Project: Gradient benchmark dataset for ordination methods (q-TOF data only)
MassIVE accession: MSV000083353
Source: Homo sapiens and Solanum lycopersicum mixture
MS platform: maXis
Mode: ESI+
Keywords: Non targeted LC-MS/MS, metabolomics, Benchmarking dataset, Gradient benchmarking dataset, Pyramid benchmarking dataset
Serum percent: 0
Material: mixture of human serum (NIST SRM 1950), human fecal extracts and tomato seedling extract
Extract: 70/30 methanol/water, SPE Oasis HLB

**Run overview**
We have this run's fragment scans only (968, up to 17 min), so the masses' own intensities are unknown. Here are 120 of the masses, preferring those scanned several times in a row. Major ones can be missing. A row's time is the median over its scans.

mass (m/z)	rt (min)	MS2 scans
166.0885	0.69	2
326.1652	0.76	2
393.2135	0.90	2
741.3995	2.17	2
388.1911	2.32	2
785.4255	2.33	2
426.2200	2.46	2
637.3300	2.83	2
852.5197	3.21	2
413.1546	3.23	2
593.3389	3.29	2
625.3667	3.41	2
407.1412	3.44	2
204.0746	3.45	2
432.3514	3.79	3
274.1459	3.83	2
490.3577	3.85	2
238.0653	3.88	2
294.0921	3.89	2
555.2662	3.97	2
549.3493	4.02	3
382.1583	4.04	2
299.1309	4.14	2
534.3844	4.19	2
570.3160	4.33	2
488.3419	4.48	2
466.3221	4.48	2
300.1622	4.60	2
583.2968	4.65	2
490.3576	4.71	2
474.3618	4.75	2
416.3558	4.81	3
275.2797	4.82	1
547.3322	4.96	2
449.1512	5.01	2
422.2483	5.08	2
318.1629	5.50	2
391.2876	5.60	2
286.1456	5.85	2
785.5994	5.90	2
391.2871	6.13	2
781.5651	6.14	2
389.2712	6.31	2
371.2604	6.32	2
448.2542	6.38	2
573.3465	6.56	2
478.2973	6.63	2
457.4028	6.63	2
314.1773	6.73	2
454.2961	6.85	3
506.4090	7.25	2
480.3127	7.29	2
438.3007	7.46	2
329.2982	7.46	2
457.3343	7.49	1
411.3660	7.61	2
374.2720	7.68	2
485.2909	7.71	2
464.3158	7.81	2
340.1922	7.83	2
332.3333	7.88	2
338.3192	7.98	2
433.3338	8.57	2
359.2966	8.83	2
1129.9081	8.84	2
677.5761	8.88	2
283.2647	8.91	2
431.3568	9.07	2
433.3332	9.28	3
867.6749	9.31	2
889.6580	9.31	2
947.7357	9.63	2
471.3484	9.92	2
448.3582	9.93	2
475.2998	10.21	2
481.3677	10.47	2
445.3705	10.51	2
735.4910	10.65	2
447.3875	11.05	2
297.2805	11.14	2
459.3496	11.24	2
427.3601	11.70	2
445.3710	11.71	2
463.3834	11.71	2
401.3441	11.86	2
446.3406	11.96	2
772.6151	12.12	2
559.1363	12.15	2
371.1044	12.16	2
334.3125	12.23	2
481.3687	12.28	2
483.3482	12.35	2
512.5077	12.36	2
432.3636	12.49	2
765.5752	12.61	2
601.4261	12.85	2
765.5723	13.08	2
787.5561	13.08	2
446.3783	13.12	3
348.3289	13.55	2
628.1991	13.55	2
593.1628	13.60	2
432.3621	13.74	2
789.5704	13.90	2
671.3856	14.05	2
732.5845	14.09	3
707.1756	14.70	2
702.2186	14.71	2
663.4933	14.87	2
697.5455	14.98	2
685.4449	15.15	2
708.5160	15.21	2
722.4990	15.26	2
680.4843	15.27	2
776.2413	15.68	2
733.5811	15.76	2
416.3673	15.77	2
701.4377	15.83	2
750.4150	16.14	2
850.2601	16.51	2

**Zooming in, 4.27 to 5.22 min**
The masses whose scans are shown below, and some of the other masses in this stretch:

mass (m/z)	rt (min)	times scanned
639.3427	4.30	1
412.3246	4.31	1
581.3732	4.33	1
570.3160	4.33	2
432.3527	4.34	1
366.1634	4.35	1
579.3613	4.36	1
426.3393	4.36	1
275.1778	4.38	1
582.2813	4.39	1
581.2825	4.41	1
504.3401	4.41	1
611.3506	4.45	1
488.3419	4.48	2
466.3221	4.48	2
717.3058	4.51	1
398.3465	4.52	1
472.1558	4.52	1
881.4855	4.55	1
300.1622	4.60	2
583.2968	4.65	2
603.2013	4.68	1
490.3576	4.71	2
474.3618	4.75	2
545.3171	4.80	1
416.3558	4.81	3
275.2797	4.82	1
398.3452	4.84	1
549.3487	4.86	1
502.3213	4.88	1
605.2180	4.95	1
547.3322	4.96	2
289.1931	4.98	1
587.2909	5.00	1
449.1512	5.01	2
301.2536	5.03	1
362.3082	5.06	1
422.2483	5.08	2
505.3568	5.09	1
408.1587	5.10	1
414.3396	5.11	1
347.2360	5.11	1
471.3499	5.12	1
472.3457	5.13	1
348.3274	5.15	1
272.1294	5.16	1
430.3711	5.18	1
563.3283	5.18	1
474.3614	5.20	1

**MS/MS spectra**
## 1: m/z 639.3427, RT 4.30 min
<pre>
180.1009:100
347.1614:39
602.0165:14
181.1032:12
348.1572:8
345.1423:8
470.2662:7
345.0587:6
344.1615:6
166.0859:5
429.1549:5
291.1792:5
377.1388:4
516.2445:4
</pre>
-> Ion C34H47N4O8+, likely [M+H]+ of C34H46N4O8; structure open. Estimated probability 0.71.
Annotated peaks: 166.0859 = C9H12NO2+; 180.1009 = C10H14NO2+; 291.1792 = C14H27O6+; 345.0587 = C17H13O8+; 345.1423 = C18H21N2O5+; 347.1614 = C21H21N3O2+•; 377.1388 = C23H21O5+; 429.1549 = C23H25O8+

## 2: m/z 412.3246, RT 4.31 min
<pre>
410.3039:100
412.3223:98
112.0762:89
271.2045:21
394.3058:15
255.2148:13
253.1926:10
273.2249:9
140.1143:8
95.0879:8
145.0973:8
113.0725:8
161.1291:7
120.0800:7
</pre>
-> The ion is C27H42NO2+.

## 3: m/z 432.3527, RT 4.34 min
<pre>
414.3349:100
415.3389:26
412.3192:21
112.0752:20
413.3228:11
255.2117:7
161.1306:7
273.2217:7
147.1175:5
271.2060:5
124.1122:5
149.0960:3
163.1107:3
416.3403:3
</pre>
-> Tentatively CC1CNC2C(C)C3C(CC4C5CCC6CC(O)CCC6(C)C5CCC43C)OC2(O)C1 or a related isomer (C27H45NO3, [M+H]+). Estimated probability 0.51. Class: Steroids and steroid derivatives.
Annotated peaks: 112.0752 = C6H10NO+; 124.1122 = C8H14N+; 147.1175 = C11H15+; 271.2060 = C19H27O+; 273.2217 = C19H29O+; 414.3349 = C27H44NO2+
Ranked candidates for C27H45NO3 [M+H]+: CC1CNC2C(C)C3C(CC4C5CCC6CC(O)CCC6(C)C5CCC43C)OC2(O)C1: 0.18; CC1CNC2(CC1O)OC1CC3C4CCC5CC(O)CCC5(C)C4CCC3(C)C1C2C: 0.06; Peimine, CC1CCC2N(C1)CC1C3CC4C(CC(O)C5CC(O)CCC54C)C3CCC1C2(C)O: 0.03; something else: 0.73

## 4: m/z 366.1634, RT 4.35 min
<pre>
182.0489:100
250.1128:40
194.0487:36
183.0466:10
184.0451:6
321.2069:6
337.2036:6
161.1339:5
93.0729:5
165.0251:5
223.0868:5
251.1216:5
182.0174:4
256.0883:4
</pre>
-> Ion C16H24N5O3S+, likely [M+H]+ of C16H23N5O3S; structure open. Estimated probability 0.87. Class: Purine nucleosides.
Annotated peaks: 182.0489 = C6H8N5S+; 183.0466 = C9H11O2S+; 184.0451 = C5H6N5O3+; 194.0487 = C7H8N5S+; 223.0868 = C14H11N2O+; 250.1128 = C13H18N2OS+•; 251.1216 = C13H19N2OS+
Ranked candidates for C16H23N5O3S [M+H]+: CSc1nc(NCC=C(C)C)c2ncn(C3CC(O)C(CO)O3)c2n1 (in silico): 0.19; something else: 0.81

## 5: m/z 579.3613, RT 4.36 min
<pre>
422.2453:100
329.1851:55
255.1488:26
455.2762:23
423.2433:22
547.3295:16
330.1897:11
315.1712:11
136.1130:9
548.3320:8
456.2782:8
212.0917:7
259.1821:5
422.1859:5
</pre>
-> Ion C33H47N4O5+, likely [M+H]+ of C33H46N4O5; structure open. Estimated probability 0.71.
Annotated peaks: 212.0917 = C10H14NO4+; 255.1488 = C16H19N2O+; 315.1712 = C21H21N3+•; 329.1851 = C19H25N2O3+; 422.2453 = C30H32NO+

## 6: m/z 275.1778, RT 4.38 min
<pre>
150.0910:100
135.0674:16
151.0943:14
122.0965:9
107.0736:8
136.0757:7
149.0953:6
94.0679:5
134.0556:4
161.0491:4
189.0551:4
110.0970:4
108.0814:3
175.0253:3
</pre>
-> Ranked ion formulas (unconfirmed): C16H23N2O2+ 0.25. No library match.

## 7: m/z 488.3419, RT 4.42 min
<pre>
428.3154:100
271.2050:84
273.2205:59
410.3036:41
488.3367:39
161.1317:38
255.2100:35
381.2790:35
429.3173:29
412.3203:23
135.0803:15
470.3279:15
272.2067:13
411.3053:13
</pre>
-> Ion C29H46NO5+, likely [M+H]+ of C29H45NO5; structure open. Estimated probability 0.83. Class: Steroids and steroid derivatives. A better scan would help confirm this.
Annotated peaks: 135.0803 = C9H11O+; 161.1317 = C12H17+; 255.2100 = C19H27+; 271.2050 = C19H27O+; 273.2205 = C19H29O+; 381.2790 = C26H37O2+; 410.3036 = C27H40NO2+; 412.3203 = C27H42NO2+; 428.3154 = C27H42NO3+; 488.3367 = C29H46NO5+ precursor

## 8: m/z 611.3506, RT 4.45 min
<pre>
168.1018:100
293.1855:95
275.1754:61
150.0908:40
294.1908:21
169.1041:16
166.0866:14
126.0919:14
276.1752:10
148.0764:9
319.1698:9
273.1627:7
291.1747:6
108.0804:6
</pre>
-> Ion C33H47N4O7+, likely [M+H]+ of C33H46N4O7; structure open. Estimated probability 0.82. Class: Tetrapyrroles and derivatives.
Annotated peaks: 108.0804 = C7H10N+; 126.0919 = C7H12NO+; 150.0908 = C9H12NO+; 166.0866 = C9H12NO2+; 168.1018 = C9H14NO2+; 273.1627 = C21H21+; 275.1754 = C16H23N2O2+; 276.1752 = C20H22N+; 291.1747 = C21H23O+; 293.1855 = C16H25N2O3+; 319.1698 = C22H23O2+

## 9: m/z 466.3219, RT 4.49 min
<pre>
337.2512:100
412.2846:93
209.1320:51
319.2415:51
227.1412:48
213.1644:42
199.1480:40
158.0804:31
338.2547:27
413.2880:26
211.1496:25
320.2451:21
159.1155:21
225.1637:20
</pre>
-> [M+H]+ of C26H43NO6; best candidate, uncertain: glycocholic acid, CC(CCC(=O)NCC(=O)O)C1CCC2C3C(O)CC4CC(O)CCC4(C)C3CC(O)C12C. Estimated probability 0.53. Class: Steroids and steroid derivatives.
Annotated peaks: 158.0804 = C7H12NO3+; 159.1155 = C12H15+; 199.1480 = C15H19+; 209.1320 = C16H17+; 225.1637 = C17H21+; 319.2415 = C24H31+; 337.2512 = C24H33O+; 412.2846 = C26H38NO3+
Ranked candidates for C26H43NO6 [M+H]+: glycocholic acid, CC(CCC(=O)NCC(=O)O)C1CCC2C3C(O)CC4CC(O)CCC4(C)C3CC(O)C12C: 0.53; something else: 0.47

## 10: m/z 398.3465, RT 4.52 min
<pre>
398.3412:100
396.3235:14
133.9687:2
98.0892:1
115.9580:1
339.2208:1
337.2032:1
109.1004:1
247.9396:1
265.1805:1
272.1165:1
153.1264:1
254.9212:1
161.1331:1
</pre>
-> Best ion formula, uncertain: C27H44NO+. A better scan would help confirm this.

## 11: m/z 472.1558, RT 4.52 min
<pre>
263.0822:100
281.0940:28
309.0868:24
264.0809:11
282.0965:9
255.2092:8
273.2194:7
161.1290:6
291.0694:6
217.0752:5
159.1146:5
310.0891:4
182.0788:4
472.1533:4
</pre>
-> Ion C26H22N3O6+, likely [M+H]+ of C26H21N3O6; structure open. Estimated probability 0.86.
Annotated peaks: 217.0752 = C15H9N2+; 263.0822 = C16H11N2O2+; 281.0940 = C19H11N3+•; 309.0868 = C17H13N2O4+; 472.1533 = C26H22N3O6+ precursor
Ranked candidates for C26H21N3O6 [M+H]+: O=C(NC(Cc1ccc(O)cc1)C(=O)O)c1cc2c([nH]c3ccccc32)c(-c2ccc(CO)o2)n1 (in silico): 0.21; something else: 0.79

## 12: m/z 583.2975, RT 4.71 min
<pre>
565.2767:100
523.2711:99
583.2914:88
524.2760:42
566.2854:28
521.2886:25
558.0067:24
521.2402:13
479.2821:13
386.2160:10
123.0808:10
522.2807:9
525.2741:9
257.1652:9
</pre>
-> Precursor loses C2H4O2 to 523.2711. Low-mass fragments fit 123.0808 C8H11O+. Formula: undetermined. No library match.

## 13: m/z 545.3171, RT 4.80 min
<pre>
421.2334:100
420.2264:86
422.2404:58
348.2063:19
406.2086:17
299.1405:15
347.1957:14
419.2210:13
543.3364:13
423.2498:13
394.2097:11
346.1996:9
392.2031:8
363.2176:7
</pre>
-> Best ion formula, uncertain: C32H41N4O4+. Estimated probability 0.82. Class: Tetrapyrroles and derivatives.
Annotated peaks: 299.1405 = C20H17N3+•; 346.1996 = C20H28NO4+; 347.1957 = C19H27N2O4+; 348.2063 = C22H26N3O+; 363.2176 = C22H27N4O+; 419.2210 = C27H31O4+; 420.2264 = C25H30N3O3+; 421.2334 = C25H31N3O3+•; 423.2498 = C25H33N3O3+•

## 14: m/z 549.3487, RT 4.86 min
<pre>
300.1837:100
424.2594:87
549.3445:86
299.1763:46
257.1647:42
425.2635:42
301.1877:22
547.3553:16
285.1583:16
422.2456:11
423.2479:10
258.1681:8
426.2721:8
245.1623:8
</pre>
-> Best ion formula, uncertain: C32H45N4O4+. Estimated probability 0.62.
Annotated peaks: 257.1647 = C16H21N2O+; 285.1583 = C17H21N2O2+; 300.1837 = C18H24N2O2+•; 422.2456 = C30H32NO+; 424.2594 = C25H34N3O3+; 549.3445 = C32H45N4O4+ precursor

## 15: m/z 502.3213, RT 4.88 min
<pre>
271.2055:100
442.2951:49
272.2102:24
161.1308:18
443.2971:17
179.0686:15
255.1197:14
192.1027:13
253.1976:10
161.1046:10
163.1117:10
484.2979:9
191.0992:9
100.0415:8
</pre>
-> Precursor loses C2H4O2 to 442.2951. Low-mass fragments fit 163.1117 C11H15O+. Formula: undetermined. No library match.

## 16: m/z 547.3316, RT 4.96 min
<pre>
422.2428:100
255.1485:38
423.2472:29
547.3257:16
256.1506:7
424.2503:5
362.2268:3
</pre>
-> Ion C32H43N4O4+, likely [M+H]+ of C32H42N4O4; structure open. Estimated probability 0.80. Class: Tetrapyrroles and derivatives.
Annotated peaks: 255.1485 = C16H19N2O+; 422.2428 = C25H32N3O3+; 547.3257 = C32H43N4O4+ precursor

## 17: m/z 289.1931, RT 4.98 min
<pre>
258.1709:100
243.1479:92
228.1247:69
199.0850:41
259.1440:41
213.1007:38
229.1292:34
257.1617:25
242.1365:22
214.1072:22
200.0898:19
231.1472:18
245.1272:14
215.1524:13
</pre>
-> Precursor loses C2H6O to 243.1479. Formula: undetermined. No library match.

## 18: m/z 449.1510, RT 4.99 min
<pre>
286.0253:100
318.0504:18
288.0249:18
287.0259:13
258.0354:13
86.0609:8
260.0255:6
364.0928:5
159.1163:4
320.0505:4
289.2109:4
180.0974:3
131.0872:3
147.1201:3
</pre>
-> Ion C22H26ClN2O6+, likely [M+H]+ of C22H25ClN2O6; structure open. A better scan would help confirm this. Estimated probability 0.71.
Annotated peaks: 159.1163 = C12H15+; 286.0253 = C15H9ClNO3+; 364.0928 = C18H19ClNO5+
Ranked candidates for C22H25ClN2O6 [M+H]+: CCOC(=O)c1c(COCCNC(C)=O)nc(C)c(C(=O)OC)c1-c1ccccc1Cl (in silico): 0.08; COC(=O)c1c(C)nc(CO)c(C(=O)NC(CC(C)C)C(=O)O)c1-c1ccccc1Cl (in silico): 0.06; something else: 0.86

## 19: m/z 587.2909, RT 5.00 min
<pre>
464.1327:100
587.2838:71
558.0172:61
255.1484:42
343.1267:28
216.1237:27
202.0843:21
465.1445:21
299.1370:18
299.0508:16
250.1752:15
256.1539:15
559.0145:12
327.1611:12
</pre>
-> Best ion formula, uncertain: C33H39N4O6+. The call may need more than this one scan.

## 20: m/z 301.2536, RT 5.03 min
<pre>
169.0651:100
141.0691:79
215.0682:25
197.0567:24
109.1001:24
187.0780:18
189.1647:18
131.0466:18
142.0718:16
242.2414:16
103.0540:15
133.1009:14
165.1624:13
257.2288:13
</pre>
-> Best ion formula, uncertain: C21H33O+. A better scan would help confirm this. Much of the strong signal is not assigned to this ion.

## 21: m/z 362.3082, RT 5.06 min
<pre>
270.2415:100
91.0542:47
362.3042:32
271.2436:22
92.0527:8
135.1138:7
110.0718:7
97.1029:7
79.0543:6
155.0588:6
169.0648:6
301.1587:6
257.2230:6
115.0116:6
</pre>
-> The ion is C23H40NO2+. A better scan would help confirm this. Estimated probability 0.91.
Annotated peaks: 79.0543 = C6H7+; 91.0542 = C7H7+; 270.2415 = C16H32NO2+; 362.3042 = C23H40NO2+ precursor

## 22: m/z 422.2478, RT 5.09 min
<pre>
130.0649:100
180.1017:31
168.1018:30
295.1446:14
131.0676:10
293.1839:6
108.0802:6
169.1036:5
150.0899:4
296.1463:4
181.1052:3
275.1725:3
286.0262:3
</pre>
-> Ion C25H32N3O3+, likely [M+H]+ of C25H31N3O3; structure open. Estimated probability 0.90.
Annotated peaks: 108.0802 = C7H10N+; 130.0649 = C9H8N+; 168.1018 = C9H14NO2+; 180.1017 = C10H14NO2+; 295.1446 = C18H19N2O2+

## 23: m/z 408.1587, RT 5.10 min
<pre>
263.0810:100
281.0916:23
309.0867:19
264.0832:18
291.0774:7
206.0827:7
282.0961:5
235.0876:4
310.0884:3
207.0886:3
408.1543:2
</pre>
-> Ion C22H22N3O5+, likely [M+H]+ of C22H21N3O5; structure open. Estimated probability 0.93.
Annotated peaks: 263.0810 = C16H11N2O2+; 281.0916 = C16H13N2O3+; 309.0867 = C17H13N2O4+; 408.1543 = C22H22N3O5+ precursor
Ranked candidates for C22H21N3O5 [M+H]+: CC(C)C(NC(=O)c1cc2c([nH]c3ccccc32)c(-c2ccc(CO)o2)n1)C(=O)O (in silico): 0.23; something else: 0.77

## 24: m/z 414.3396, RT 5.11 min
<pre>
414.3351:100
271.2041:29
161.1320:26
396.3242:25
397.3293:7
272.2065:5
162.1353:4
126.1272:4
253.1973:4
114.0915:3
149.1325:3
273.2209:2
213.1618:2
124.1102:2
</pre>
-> The ion is C27H44NO2+. Estimated probability 1.00. Class: Steroids and steroid derivatives. Possibly formed in the source.
Annotated peaks: 114.0915 = C6H12NO+; 126.1272 = C8H16N+; 149.1325 = C11H17+; 161.1320 = C12H17+; 271.2041 = C19H27O+; 273.2209 = C19H29O+; 396.3242 = C27H42NO+; 414.3351 = C27H44NO2+ precursor

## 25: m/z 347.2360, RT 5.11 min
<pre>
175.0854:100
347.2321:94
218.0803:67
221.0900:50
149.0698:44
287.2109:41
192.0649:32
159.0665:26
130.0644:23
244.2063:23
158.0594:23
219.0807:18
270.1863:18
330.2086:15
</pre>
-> Ion C20H31N2O3+, likely [M+H]+ of C20H30N2O3; structure open. Estimated probability 0.89.
Annotated peaks: 130.0644 = C9H8N+; 149.0698 = C8H9N2O+; 158.0594 = C10H8NO+; 175.0854 = C10H11N2O+; 192.0649 = C10H10NO3+; 218.0803 = C12H12NO3+; 244.2063 = C17H26N+; 287.2109 = C18H27N2O+; 347.2321 = C20H31N2O3+ precursor

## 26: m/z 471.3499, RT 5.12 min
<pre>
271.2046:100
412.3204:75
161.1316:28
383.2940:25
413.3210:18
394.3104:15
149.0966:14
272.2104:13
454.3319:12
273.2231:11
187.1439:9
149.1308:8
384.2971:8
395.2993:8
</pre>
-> Best ion formula, uncertain: C30H47O4+. Estimated probability 0.78.
Annotated peaks: 149.0966 = C10H13O+; 161.1316 = C12H17+; 271.2046 = C19H27O+; 383.2940 = C26H39O2+

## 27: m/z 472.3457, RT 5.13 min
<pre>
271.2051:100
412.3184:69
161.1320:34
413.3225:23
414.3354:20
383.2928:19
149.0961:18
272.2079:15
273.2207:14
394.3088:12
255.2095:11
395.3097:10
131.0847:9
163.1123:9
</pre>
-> The ion is C29H46NO4+. Estimated probability 0.99. Class: Steroids and steroid derivatives.
Annotated peaks: 131.0847 = C10H11+; 149.0961 = C10H13O+; 161.1320 = C12H17+; 163.1123 = C11H15O+; 255.2095 = C19H27+; 271.2051 = C19H27O+; 273.2207 = C19H29O+; 383.2928 = C26H39O2+; 394.3088 = C27H40NO+; 412.3184 = C27H42NO2+; 414.3354 = C27H44NO2+

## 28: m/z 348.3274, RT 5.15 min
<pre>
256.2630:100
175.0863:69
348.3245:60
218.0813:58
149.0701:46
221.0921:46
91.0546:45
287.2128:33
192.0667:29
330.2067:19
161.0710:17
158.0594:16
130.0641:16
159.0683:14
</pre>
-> Best ion formula, uncertain: C23H42NO+. Much of the strong signal is not assigned to this ion.

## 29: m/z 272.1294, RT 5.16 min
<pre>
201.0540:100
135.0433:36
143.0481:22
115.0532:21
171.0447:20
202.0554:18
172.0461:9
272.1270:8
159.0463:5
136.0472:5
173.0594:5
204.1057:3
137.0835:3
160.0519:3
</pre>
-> [M+H]+, C16H17NO3, O=C(C=CC=Cc1ccc2c(c1)OCO2)N1CCCC1, Piperyline [level 2]. (Organoheterocyclic compounds > Benzodioxoles).
Annotated peaks: 115.0532 = C9H7+; 135.0433 = C8H7O2+; 143.0481 = C10H7O+; 173.0594 = C11H9O2+; 201.0540 = C12H9O3+; 272.1270 = C16H18NO3+ precursor

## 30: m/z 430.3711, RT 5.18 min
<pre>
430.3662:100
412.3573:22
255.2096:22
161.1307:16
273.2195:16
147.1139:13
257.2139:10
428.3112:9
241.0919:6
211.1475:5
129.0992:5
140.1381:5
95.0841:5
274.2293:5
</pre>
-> The ion is C28H48NO2+.

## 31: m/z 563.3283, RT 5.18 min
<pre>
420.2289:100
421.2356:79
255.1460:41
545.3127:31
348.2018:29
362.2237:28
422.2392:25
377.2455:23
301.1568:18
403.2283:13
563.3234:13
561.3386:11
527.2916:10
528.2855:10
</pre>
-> Precursor loses H2O to 545.3127, H2O + NH3 to 528.2855. Formula: undetermined. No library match.

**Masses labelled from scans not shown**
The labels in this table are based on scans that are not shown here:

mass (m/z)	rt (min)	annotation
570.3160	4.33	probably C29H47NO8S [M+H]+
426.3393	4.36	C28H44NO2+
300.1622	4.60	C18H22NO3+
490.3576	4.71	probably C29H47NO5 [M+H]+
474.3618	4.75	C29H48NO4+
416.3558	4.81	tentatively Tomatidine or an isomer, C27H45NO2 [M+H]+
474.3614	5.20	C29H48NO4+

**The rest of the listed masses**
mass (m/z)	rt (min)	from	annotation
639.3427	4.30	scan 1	probably C34H46N4O8 [M+H]+
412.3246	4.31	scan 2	probably C27H42NO2+
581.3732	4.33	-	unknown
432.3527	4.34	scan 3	tentatively CC1CNC2C(C)C3C(CC4C5CCC6CC(O)CCC6(C)C5CCC43C)OC2(O)C1 or an isomer, C27H45NO3 [M+H]+
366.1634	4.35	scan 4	probably C16H23N5O3S [M+H]+
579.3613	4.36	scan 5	probably C33H46N4O5 [M+H]+
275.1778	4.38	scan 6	unknown
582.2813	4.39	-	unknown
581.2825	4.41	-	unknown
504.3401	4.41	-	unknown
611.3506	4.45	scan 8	probably C33H46N4O7 [M+H]+
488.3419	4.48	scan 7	probably C29H45NO5 [M+H]+
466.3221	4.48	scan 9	tentatively glycocholic acid, C26H43NO6 [M+H]+
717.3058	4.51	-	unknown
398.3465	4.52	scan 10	tentatively C27H44NO+
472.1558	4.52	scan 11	probably C26H21N3O6 [M+H]+
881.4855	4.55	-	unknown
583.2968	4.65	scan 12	unknown
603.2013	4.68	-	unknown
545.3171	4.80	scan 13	tentatively C32H41N4O4+
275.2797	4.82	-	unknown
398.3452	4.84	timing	probably [M+H-H2O]+ of the molecule that gives 416.3558 (tentatively Tomatidine or an isomer)
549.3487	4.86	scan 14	tentatively C32H45N4O4+
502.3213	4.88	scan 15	unknown
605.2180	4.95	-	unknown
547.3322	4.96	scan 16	probably C32H42N4O4 [M+H]+
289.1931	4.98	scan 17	unknown
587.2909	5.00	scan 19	tentatively C33H39N4O6+
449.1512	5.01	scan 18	probably C22H25ClN2O6 [M+H]+
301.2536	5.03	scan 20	tentatively C21H33O+ (the spectrum may be mixed)
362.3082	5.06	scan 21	probably C23H40NO2+
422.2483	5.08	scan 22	probably C25H31N3O3 [M+H]+
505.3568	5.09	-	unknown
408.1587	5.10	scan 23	probably C22H21N3O5 [M+H]+
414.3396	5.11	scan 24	C27H44NO2+
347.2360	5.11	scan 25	probably C20H30N2O3 [M+H]+
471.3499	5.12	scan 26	tentatively C30H47O4+
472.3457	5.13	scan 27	C29H46NO4+
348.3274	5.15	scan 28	tentatively C23H42NO+ (the spectrum may be mixed)
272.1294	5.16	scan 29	putatively Piperyline, C16H17NO3 [M+H]+
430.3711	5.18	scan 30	probably C28H48NO2+
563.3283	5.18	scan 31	unknown

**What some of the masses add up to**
- At 4.81 min, 2 masses probably come from one molecule, tentatively Tomatidine or an isomer (C27H45NO2): 416.3558 [M+H]+ and 398.3452 [M+H-H2O]+.